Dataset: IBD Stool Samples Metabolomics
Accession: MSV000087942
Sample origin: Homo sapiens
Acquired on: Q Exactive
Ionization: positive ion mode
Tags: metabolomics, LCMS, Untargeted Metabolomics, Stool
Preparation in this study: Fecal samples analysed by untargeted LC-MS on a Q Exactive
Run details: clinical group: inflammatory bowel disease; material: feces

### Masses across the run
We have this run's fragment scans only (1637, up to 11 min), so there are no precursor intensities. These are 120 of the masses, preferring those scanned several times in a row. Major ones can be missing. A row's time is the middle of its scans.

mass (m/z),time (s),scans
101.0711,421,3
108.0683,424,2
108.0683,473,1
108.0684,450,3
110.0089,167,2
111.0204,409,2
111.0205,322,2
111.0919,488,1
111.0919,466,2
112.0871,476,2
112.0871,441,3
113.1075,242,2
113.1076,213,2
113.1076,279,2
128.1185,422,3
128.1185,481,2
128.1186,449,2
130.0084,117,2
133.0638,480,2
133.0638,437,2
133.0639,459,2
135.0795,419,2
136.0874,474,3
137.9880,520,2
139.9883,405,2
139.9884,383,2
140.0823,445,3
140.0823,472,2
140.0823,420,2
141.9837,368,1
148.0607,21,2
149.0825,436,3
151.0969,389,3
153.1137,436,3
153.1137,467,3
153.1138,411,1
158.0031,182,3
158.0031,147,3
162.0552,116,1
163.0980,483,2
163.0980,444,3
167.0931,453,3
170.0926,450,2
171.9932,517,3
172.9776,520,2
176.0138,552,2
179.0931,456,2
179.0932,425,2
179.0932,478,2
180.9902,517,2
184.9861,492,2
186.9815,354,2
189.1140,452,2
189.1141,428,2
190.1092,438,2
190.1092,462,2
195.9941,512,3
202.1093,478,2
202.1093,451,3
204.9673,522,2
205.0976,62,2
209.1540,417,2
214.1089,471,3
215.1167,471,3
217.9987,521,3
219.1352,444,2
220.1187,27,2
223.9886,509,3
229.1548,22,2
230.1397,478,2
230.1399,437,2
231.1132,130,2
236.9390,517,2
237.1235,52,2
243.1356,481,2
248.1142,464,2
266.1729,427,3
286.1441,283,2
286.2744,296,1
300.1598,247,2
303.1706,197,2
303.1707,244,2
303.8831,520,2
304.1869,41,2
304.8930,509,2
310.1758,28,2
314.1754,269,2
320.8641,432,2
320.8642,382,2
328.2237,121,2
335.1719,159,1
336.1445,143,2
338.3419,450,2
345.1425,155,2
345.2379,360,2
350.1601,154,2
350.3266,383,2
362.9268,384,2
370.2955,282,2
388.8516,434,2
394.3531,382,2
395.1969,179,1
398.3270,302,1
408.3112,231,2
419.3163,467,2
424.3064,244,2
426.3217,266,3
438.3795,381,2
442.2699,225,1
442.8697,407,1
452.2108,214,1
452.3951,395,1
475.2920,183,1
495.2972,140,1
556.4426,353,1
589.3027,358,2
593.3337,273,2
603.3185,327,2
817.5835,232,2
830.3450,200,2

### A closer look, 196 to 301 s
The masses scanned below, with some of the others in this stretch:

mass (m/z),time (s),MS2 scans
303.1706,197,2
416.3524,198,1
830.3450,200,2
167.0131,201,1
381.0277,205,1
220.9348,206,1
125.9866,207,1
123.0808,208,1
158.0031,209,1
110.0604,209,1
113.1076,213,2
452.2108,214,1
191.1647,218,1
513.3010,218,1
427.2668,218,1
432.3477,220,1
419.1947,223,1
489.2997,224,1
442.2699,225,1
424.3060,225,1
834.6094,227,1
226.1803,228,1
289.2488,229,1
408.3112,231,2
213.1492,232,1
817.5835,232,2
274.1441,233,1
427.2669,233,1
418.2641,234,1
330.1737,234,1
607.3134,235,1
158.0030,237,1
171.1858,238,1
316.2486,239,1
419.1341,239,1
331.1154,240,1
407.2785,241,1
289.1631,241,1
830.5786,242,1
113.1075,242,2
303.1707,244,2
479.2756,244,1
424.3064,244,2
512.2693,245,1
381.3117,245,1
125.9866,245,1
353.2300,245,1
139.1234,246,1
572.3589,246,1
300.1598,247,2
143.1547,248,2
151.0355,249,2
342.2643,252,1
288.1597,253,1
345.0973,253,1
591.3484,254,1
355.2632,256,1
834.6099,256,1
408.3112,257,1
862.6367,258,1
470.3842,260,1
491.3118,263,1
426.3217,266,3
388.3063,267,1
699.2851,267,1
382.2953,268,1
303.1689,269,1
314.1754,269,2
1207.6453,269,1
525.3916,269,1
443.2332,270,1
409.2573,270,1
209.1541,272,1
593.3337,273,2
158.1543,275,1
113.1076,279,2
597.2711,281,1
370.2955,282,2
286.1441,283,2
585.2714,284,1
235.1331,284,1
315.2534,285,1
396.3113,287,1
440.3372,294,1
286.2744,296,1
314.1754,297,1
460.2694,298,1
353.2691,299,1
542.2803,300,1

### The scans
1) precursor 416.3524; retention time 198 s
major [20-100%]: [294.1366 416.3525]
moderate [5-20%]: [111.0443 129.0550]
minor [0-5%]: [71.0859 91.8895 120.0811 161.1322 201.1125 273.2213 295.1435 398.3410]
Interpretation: Tentative composition C27H46NO2+. Some main peaks are unassigned, so the spectrum may be mixed.

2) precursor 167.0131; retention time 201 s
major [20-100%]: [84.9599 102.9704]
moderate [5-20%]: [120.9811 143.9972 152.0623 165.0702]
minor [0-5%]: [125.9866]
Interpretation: Reads as inorganic or metal-containing ion. Estimated probability 0.80.

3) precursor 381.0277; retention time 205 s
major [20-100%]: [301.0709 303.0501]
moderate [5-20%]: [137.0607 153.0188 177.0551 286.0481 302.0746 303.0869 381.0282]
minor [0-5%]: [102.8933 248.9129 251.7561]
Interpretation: C16H13O9S+; most likely C16H12O9S as [M+H]+. No structure assigned. Estimated probability 0.79.
Fragment ions: 381.0282 = C16H13O9S+ (precursor); 303.0501 = C15H11O7+; 301.0709 = C16H13O6+; 177.0551 = C10H9O3+; 153.0188 = C7H5O4+; 137.0607 = C8H9O2+

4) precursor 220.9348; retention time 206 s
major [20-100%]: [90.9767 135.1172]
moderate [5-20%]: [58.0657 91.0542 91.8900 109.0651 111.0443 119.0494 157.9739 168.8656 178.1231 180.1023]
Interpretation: Reads as inorganic or metal-containing ion. A better scan would help confirm this. Estimated probability 0.78.

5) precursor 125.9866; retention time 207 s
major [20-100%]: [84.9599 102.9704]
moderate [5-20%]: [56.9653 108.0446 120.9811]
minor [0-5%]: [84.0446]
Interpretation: Probably not a sample metabolite as such: calcium adduct ion, CaC3H4NO2+. Estimated probability 0.65.

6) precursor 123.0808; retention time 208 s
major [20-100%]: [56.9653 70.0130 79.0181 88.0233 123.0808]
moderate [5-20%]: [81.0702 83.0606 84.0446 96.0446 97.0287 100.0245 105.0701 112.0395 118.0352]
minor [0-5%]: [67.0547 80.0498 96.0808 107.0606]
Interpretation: C8H11O+; most likely C8H10O as [M+H]+. No structure assigned.

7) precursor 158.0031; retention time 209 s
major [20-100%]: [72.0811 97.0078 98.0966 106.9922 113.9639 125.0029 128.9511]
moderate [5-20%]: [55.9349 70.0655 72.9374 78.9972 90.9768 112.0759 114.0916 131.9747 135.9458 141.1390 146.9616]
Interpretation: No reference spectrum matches. No confident formula.

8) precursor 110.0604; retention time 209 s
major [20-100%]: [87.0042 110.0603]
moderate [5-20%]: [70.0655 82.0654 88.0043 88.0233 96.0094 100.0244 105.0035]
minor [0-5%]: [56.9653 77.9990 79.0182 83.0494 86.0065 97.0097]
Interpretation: Tentative composition C6H8NO+. Possibly formed in the source.

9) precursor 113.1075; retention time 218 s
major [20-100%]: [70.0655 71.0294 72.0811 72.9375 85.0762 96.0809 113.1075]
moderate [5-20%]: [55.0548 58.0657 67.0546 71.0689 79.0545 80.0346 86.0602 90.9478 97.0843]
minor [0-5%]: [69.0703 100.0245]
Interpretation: The ion is C6H13N2+. Estimated probability 1.00.
Fragment ions: 113.1075 = C6H13N2+ (precursor); 96.0809 = C6H10N+; 85.0762 = C4H9N2+; 72.0811 = C4H10N+; 70.0655 = C4H8N+; 69.0703 = C5H9+; 67.0546 = C5H7+; 58.0657 = C3H8N+; 55.0548 = C4H7+

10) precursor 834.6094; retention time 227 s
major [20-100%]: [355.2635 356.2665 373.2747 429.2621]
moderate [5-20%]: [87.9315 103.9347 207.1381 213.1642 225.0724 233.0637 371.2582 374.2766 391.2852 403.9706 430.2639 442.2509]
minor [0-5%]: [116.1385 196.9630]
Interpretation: Tentative composition C48H84NO10+. Estimated probability 0.53.
Fragment ions: 391.2852 = C24H39O4+; 373.2747 = C24H37O3+; 371.2582 = C24H35O3+; 355.2635 = C24H35O2+; 213.1642 = C16H21+; 207.1381 = C13H19O2+

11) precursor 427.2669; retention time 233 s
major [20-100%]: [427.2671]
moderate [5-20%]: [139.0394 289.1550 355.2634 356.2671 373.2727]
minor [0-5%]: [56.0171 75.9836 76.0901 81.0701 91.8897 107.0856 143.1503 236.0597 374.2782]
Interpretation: Tentative composition C21H40NaO7+. This ion alone may not settle the call.

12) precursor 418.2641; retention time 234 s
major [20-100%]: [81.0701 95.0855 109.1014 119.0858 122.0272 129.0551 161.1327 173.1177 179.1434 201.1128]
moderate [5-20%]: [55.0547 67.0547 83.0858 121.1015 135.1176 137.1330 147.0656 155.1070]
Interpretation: C21H40NO5S+; most likely C21H39NO5S as [M+H]+. No structure assigned. A better scan would help confirm this. Estimated probability 0.78.
Fragment ions: 201.1128 = C10H17O4+; 179.1434 = C12H19O+; 173.1177 = C9H17O3+; 161.1327 = C12H17+; 155.1070 = C9H15O2+; 147.0656 = C6H11O4+; 137.1330 = C10H17+; 135.1176 = C10H15+; 129.0551 = C6H9O3+; 122.0272 = C3H8NO2S+; 121.1015 = C9H13+; 119.0858 = C9H11+; 109.1014 = C8H13+; 95.0855 = C7H11+; 83.0858 = C6H11+; 81.0701 = C6H9+; 67.0547 = C5H7+; 55.0547 = C4H7+

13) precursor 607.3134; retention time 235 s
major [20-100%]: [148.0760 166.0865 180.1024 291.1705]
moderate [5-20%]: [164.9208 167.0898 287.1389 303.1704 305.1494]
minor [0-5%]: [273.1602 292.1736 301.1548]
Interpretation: Tentative composition C33H43N4O7+. Estimated probability 0.88.
Fragment ions: 305.1494 = C16H21N2O4+; 303.1704 = C17H23N2O3+; 291.1705 = C16H23N2O3+; 287.1389 = C16H19N2O3+; 273.1602 = C16H21N2O2+; 180.1024 = C10H14NO2+; 166.0865 = C9H12NO2+; 148.0760 = C9H10NO+

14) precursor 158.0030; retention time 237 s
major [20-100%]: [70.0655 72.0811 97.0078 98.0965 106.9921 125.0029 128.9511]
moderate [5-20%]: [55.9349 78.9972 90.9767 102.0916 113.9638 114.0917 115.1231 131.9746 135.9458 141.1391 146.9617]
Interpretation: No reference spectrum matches. No confident formula.

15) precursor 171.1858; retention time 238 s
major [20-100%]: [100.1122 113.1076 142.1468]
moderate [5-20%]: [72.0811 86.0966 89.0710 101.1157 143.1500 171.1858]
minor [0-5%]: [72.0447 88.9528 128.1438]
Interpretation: C10H23N2+; most likely C10H22N2 as [M+H]+. No structure assigned. Estimated probability 0.89.
Fragment ions: 171.1858 = C10H23N2+ (precursor); 128.1438 = C8H18N+; 113.1076 = C6H13N2+; 100.1122 = C6H14N+; 86.0966 = C5H12N+; 72.0811 = C4H10N+
Structure candidates for C10H22N2 [M+H]+, most likely first: N,N,N',N'-tetraethylethene-1,2-diamine, CCN(C=CN(CC)CC)CC, p=17%; none of these, p=83%

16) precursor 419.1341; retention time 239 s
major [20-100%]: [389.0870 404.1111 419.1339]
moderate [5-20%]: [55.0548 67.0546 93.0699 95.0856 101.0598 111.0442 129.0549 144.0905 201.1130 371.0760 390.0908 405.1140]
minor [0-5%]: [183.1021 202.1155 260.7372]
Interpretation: C21H23O9+; most likely C21H22O9 as [M+H]+. No structure assigned. Estimated probability 1.00. Class: Flavonoids.
Fragment ions: 419.1339 = C21H23O9+ (precursor); 404.1111 = C20H20O9+•; 389.0870 = C19H17O9+; 371.0760 = C19H15O8+; 201.1130 = C10H17O4+; 183.1021 = C10H15O3+; 129.0549 = C6H9O3+; 111.0442 = C6H7O2+; 101.0598 = C5H9O2+; 95.0856 = C7H11+; 93.0699 = C7H9+; 67.0546 = C5H7+; 55.0548 = C4H7+
Structure candidates for C21H22O9 [M+H]+, most likely first: Gardenin A, COc1cc(-c2cc(=O)c3c(O)c(OC)c(OC)c(OC)c3o2)cc(OC)c1OC, p=20%; COc1c(O)cccc1-c1oc2c(OC)c(OC)c(OC)c(OC)c2c(=O)c1OC, p=13%; Natsudaidain, COc1ccc(-c2oc3c(OC)c(OC)c(OC)c(OC)c3c(=O)c2O)cc1OC, p=6%; COc1ccc(-c2oc3c(OC)c(OC)c(OC)c(O)c3c(=O)c2OC)cc1OC, p=5%; 4'-Hydroxy-3',5,5',6,7,8-hexamethoxyflavone, COc1cc(-c2cc(=O)c3c(OC)c(OC)c(OC)c(OC)c3o2)cc(OC)c1O, p=5%; none of these, p=51%

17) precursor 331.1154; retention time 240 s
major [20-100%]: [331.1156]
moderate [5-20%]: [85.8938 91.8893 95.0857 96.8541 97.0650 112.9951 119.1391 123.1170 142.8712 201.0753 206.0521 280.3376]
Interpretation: Tentative composition C16H20NaO6+. A better scan would help confirm this.

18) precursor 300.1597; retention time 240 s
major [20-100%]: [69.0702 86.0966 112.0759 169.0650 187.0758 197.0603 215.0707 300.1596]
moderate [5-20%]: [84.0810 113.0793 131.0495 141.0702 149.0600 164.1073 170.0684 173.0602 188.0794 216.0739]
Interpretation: Tentatively O=C(C=CC=CC=Cc1ccc(O)c(O)c1)N1CCCCC1 (C18H21NO3, [M+H]+). Estimated probability 0.56.
Fragment ions: 300.1596 = C18H22NO3+ (precursor); 215.0707 = C13H11O3+; 197.0603 = C13H9O2+; 187.0758 = C12H11O2+; 173.0602 = C11H9O2+; 169.0650 = C12H9O+; 164.1073 = C10H14NO+; 149.0600 = C9H9O2+; 141.0702 = C11H9+; 131.0495 = C9H7O+; 112.0759 = C6H10NO+; 86.0966 = C5H12N+; 84.0810 = C5H10N+; 69.0702 = C5H9+
Structure candidates for C18H21NO3 [M+H]+, most likely first: O=C(C=CC=CC=Cc1ccc(O)c(O)c1)N1CCCCC1, p=56%; none of these, p=44%

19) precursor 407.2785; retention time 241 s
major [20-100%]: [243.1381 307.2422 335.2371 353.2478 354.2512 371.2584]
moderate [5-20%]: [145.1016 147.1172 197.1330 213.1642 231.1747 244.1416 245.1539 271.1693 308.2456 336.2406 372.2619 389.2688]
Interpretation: C24H38O5, seen as [M+H]+. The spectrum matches 3-alpha-7-beta-12-keto, CC(CCC(=O)O)C1CCC2C3C(O)CC4CC(O)CCC4(C)C3CC(=O)C12C (MSI level 2).
Fragment ions: 389.2688 = C24H37O4+; 371.2584 = C24H35O3+; 353.2478 = C24H33O2+; 335.2371 = C24H31O+; 307.2422 = C23H31+; 245.1539 = C16H21O2+; 231.1747 = C16H23O+; 213.1642 = C16H21+; 197.1330 = C15H17+; 147.1172 = C11H15+; 145.1016 = C11H13+

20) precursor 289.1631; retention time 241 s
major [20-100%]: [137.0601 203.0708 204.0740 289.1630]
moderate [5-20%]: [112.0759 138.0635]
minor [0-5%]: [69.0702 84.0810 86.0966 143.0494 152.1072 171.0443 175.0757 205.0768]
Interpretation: The ion is C17H22NO3+. Estimated probability 0.96. Class: Phenols. The selected precursor is its M+1 isotope peak.

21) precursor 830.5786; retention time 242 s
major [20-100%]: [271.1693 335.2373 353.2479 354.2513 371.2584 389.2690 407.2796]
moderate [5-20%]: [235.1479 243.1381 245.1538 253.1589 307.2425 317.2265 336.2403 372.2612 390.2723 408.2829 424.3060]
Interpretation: Elutes with scan 19, and the two masses fit one molecule, C24H38O5, as [M+H]+ there and [2M+NH4]+ here. Tentatively 3-alpha-7-beta-12-keto, CC(CCC(=O)O)C1CCC2C3C(O)CC4CC(O)CCC4(C)C3CC(=O)C12C (C24H38O5, [2M+NH4]+). Estimated probability 0.55. Class: Steroids and steroid derivatives. This ion alone may not settle the call.
Fragment ions: 424.3060 = C24H42NO5+; 407.2796 = C24H39O5+; 389.2690 = C24H37O4+; 371.2584 = C24H35O3+; 353.2479 = C24H33O2+; 335.2373 = C24H31O+; 317.2265 = C24H29+; 307.2425 = C23H31+; 271.1693 = C18H23O2+; 253.1589 = C18H21O+; 245.1538 = C16H21O2+; 243.1381 = C16H19O2+; 235.1479 = C18H19+

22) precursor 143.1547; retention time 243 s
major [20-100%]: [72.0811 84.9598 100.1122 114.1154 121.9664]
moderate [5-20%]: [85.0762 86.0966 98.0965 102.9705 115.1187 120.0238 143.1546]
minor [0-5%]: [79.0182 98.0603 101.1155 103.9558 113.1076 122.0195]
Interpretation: C8H19N2+; most likely C8H18N2 as [M+H]+. No structure assigned. Estimated probability 0.74.
Fragment ions: 143.1546 = C8H19N2+ (precursor); 113.1076 = C6H13N2+; 100.1122 = C6H14N+; 98.0965 = C6H12N+; 86.0966 = C5H12N+; 85.0762 = C4H9N2+; 72.0811 = C4H10N+

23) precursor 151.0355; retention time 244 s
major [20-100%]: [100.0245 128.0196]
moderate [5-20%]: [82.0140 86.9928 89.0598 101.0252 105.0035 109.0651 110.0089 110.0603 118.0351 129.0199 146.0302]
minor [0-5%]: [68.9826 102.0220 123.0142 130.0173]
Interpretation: Probably not a sample metabolite as such: magnesium adduct ion, MgC5H7N2O2+. Estimated probability 0.79.

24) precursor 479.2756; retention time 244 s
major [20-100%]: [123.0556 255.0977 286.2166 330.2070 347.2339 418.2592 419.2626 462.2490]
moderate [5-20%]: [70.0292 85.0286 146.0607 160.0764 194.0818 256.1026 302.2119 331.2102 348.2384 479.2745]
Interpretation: Tentative composition C25H39N2O7+. Estimated probability 0.88.
Fragment ions: 479.2745 = C25H39N2O7+ (precursor); 462.2490 = C25H36NO7+; 418.2592 = C24H36NO5+; 347.2339 = C20H31N2O3+; 330.2070 = C20H28NO3+; 302.2119 = C19H28NO2+; 286.2166 = C19H28NO+; 255.0977 = C11H15N2O5+; 194.0818 = C10H12NO3+; 160.0764 = C10H10NO+; 146.0607 = C9H8NO+; 123.0556 = C6H7N2O+; 85.0286 = C4H5O2+; 70.0292 = C3H4NO+

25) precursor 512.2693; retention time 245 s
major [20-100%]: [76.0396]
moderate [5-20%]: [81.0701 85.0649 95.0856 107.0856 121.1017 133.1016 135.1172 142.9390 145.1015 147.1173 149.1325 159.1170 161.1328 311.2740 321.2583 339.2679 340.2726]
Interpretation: Tentative composition C26H42NO7S+. Estimated probability 0.72.
Fragment ions: 339.2679 = C24H35O+; 321.2583 = C24H33+; 311.2740 = C23H35+; 161.1328 = C12H17+; 159.1170 = C12H15+; 149.1325 = C11H17+; 147.1173 = C11H15+; 145.1015 = C11H13+; 135.1172 = C10H15+; 133.1016 = C10H13+; 121.1017 = C9H13+; 107.0856 = C8H11+; 95.0856 = C7H11+; 85.0649 = C5H9O+; 81.0701 = C6H9+; 76.0396 = C2H6NO2+
Structure candidates, most likely first: CC(CCC(=O)NCC(=O)O)C1CCC2C3CC=C4CC(OS(=O)(=O)O)CCC4(C)C3CCC12C as [M+H]+, p=27%; CC(CCC(=O)NCC(=O)O)C1CCC2C3C(O)CC4CC(OS(=O)(=O)O)CCC4(C)C3CCC12C as [M+H-H2O]+, p=5%; none of these, p=68%

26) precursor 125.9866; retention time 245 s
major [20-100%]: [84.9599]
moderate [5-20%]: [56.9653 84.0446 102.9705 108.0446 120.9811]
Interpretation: Probably not a sample metabolite as such: calcium adduct ion, CaC3H4NO2+. Estimated probability 0.65.

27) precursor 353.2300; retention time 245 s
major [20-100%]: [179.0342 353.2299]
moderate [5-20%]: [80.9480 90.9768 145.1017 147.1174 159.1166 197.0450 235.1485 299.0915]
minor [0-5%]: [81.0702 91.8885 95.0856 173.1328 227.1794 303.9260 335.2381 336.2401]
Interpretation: Tentative composition C18H34NaO5+. A better scan would help confirm this.

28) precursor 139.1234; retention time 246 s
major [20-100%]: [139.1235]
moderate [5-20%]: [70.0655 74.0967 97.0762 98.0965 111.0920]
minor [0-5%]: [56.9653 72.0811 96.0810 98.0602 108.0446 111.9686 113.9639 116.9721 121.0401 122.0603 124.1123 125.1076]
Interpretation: Tentative composition C8H15N2+. The call may need more than this one scan. Estimated probability 0.73.
Fragment ions: 139.1235 = C8H15N2+ (precursor); 125.1076 = C7H13N2+; 111.0920 = C6H11N2+; 98.0965 = C6H12N+; 97.0762 = C5H9N2+; 96.0810 = C6H10N+; 74.0967 = C4H12N+; 72.0811 = C4H10N+; 70.0655 = C4H8N+

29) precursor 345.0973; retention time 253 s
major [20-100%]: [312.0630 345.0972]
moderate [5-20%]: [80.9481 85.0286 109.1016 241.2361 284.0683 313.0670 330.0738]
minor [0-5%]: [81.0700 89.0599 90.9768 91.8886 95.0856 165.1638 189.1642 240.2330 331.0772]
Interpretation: C18H17O7+; most likely C18H16O7 as [M+H]+. No structure assigned. Estimated probability 0.77.
Fragment ions: 345.0972 = C18H17O7+ (precursor); 330.0738 = C17H14O7+•; 312.0630 = C17H12O6+•; 284.0683 = C16H12O5+•; 95.0856 = C7H11+; 89.0599 = C4H9O2+; 85.0286 = C4H5O2+; 81.0700 = C6H9+

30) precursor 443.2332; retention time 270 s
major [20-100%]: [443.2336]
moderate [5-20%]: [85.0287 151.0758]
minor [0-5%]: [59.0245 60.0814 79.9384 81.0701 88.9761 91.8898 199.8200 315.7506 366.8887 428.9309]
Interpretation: Tentative composition C28H31N2O3+. Estimated probability 0.72.
Fragment ions: 443.2336 = C28H31N2O3+ (precursor); 151.0758 = C9H11O2+; 85.0287 = C4H5O2+; 81.0701 = C6H9+; 60.0814 = C3H10N+

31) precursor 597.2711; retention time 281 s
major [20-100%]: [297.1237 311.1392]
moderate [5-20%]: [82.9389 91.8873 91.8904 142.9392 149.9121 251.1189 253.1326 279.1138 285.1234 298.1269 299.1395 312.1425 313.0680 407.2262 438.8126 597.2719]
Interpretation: C34H37N4O6+; most likely C34H36N4O6 as [M+H]+. No structure assigned. Estimated probability 0.70.
Fragment ions: 597.2719 = C34H37N4O6+ (precursor); 311.1392 = C18H19N2O3+; 299.1395 = C17H19N2O3+; 297.1237 = C17H17N2O3+; 285.1234 = C16H17N2O3+; 279.1138 = C17H15N2O2+; 251.1189 = C16H15N2O+
Structure candidates for C34H36N4O6 [M+H]+, most likely first: C=CC1=C(C)C(=O)NC1=Cc1[nH]c(C=c2[nH]c3c(c2CCC(=O)O)CCCC2=C(CC)C(=O)N=C2C=3)c(CCC(=O)O)c1C, p=11%; C=CC1=C(C)C(C=c2[nH]c(=Cc3[nH]c(C=C4NC(=O)C(C)=C4C=C)c(C)c3CCC(=O)O)c(CCC(=O)OC)c2C)=NC1=O (in silico), p=3%; none of these, p=86%

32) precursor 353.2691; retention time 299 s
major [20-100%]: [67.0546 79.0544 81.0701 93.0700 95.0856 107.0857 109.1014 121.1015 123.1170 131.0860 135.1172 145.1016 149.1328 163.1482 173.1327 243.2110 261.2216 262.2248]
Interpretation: Lipid MG 18:3 (C21H36O4, [M+H]+); chains and positions are not fixed. Estimated probability 0.93.
Fragment ions: 261.2216 = C18H29O+; 243.2110 = C18H27+; 173.1327 = C13H17+; 163.1482 = C12H19+; 149.1328 = C11H17+; 145.1016 = C11H13+; 135.1172 = C10H15+; 131.0860 = C10H11+; 123.1170 = C9H15+; 121.1015 = C9H13+; 109.1014 = C8H13+; 107.0857 = C8H11+; 95.0856 = C7H11+; 93.0700 = C7H9+; 81.0701 = C6H9+; 79.0544 = C6H7+; 67.0546 = C5H7+

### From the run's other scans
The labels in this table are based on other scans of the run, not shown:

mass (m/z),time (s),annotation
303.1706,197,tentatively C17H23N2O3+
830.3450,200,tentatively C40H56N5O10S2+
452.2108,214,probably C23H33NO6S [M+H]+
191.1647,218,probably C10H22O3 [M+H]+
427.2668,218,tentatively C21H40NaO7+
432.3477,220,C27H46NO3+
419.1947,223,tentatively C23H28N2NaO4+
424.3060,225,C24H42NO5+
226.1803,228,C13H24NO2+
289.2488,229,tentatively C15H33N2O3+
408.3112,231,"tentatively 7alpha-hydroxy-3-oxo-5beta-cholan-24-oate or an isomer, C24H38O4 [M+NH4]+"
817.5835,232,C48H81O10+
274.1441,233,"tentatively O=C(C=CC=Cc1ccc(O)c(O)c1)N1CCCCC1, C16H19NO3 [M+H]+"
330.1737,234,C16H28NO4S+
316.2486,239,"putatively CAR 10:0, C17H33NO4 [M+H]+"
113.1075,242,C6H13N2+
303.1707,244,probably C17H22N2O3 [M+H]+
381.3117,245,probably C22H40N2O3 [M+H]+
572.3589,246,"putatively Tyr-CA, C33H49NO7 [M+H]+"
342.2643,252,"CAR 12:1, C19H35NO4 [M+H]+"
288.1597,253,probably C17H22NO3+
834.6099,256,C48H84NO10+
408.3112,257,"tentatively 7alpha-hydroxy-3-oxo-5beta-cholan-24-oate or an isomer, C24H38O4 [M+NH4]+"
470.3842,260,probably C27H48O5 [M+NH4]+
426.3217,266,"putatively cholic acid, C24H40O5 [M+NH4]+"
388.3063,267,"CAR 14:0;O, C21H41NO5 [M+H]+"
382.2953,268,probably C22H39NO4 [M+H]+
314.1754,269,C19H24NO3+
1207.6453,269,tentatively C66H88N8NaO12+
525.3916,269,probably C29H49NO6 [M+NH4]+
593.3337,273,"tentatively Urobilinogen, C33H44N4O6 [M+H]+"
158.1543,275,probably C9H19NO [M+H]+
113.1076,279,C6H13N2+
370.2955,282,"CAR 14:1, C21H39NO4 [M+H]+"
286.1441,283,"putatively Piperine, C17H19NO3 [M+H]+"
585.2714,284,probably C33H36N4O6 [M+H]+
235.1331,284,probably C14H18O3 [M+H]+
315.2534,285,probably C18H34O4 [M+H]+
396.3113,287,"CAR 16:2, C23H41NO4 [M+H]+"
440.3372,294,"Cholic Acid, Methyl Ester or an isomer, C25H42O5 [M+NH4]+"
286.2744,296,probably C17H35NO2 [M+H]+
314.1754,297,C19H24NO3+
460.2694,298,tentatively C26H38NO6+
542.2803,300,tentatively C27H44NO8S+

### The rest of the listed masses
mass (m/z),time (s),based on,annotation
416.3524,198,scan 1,tentatively C27H46NO2+ (the spectrum may be mixed)
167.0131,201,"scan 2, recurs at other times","probably an inorganic or metal-containing ion (perhaps background, or a peak's tail)"
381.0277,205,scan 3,probably C16H12O9S [M+H]+
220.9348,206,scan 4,probably an inorganic or metal-containing ion
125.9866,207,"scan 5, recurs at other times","probably a calcium adduct ion (perhaps background, or a peak's tail)"
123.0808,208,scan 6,probably C8H10O [M+H]+
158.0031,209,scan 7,unassigned
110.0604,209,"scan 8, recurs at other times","tentatively C6H8NO+ (perhaps background, or a peak's tail)"
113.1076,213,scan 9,C6H13N2+
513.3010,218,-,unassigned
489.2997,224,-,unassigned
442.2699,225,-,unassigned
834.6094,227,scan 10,tentatively C48H84NO10+
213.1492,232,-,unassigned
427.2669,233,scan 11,tentatively C21H40NaO7+
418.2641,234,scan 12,probably C21H39NO5S [M+H]+
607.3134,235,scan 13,tentatively C33H43N4O7+
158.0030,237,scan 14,unassigned
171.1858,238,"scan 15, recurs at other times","probably C10H22N2 [M+H]+ (perhaps background, or a peak's tail)"
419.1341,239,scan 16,probably C21H22O9 [M+H]+
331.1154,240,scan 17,tentatively C16H20NaO6+
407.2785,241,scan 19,"putatively 3-alpha-7-beta-12-keto, C24H38O5 [M+H]+"
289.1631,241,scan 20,perhaps an isotope peak of C17H22NO3+
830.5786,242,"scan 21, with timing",probably [2M+NH4]+ of the molecule that gives 407.2785 (putatively 3-alpha-7-beta-12-keto)
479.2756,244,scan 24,tentatively C25H39N2O7+
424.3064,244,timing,probably [M+NH4]+ of the molecule that gives 407.2785 (putatively 3-alpha-7-beta-12-keto)
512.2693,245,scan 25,tentatively C26H42NO7S+
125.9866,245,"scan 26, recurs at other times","probably a calcium adduct ion (perhaps background, or a peak's tail)"
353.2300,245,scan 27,tentatively C18H34NaO5+
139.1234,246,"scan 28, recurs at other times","tentatively C8H15N2+ (perhaps background, or a peak's tail)"
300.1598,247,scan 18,"tentatively O=C(C=CC=CC=Cc1ccc(O)c(O)c1)N1CCCCC1, C18H21NO3 [M+H]+"
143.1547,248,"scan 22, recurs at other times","probably C8H18N2 [M+H]+ (perhaps background, or a peak's tail)"
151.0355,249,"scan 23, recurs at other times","probably a magnesium adduct ion (perhaps background, or a peak's tail)"
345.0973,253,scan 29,probably C18H16O7 [M+H]+
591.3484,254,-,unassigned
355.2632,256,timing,probably [M+H-2H2O]+ of the molecule that gives 408.3112 (tentatively 7alpha-hydroxy-3-oxo-5beta-cholan-24-oate or an isomer)
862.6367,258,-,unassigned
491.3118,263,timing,probably [M+K]+ of the molecule that gives 470.3842 (C27H48O5)
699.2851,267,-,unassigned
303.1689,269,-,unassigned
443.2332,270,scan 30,tentatively C28H31N2O3+
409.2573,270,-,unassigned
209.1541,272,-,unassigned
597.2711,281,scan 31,probably C34H36N4O6 [M+H]+
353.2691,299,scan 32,"MG 18:3, C21H36O4 [M+H]+"

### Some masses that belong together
- At 241 s, 3 masses probably come from one molecule, putatively 3-alpha-7-beta-12-keto (C24H38O5): 407.2785 [M+H]+, 424.3064 [M+NH4]+ and 830.5786 [2M+NH4]+.
- At 257 s, 2 masses probably come from one molecule, tentatively 7alpha-hydroxy-3-oxo-5beta-cholan-24-oate or an isomer (C24H38O4): 408.3112 [M+NH4]+ and 355.2632 [M+H-2H2O]+.
- At 260 s, 2 masses probably come from one molecule, C27H48O5: 470.3842 [M+NH4]+ and 491.3118 [M+K]+.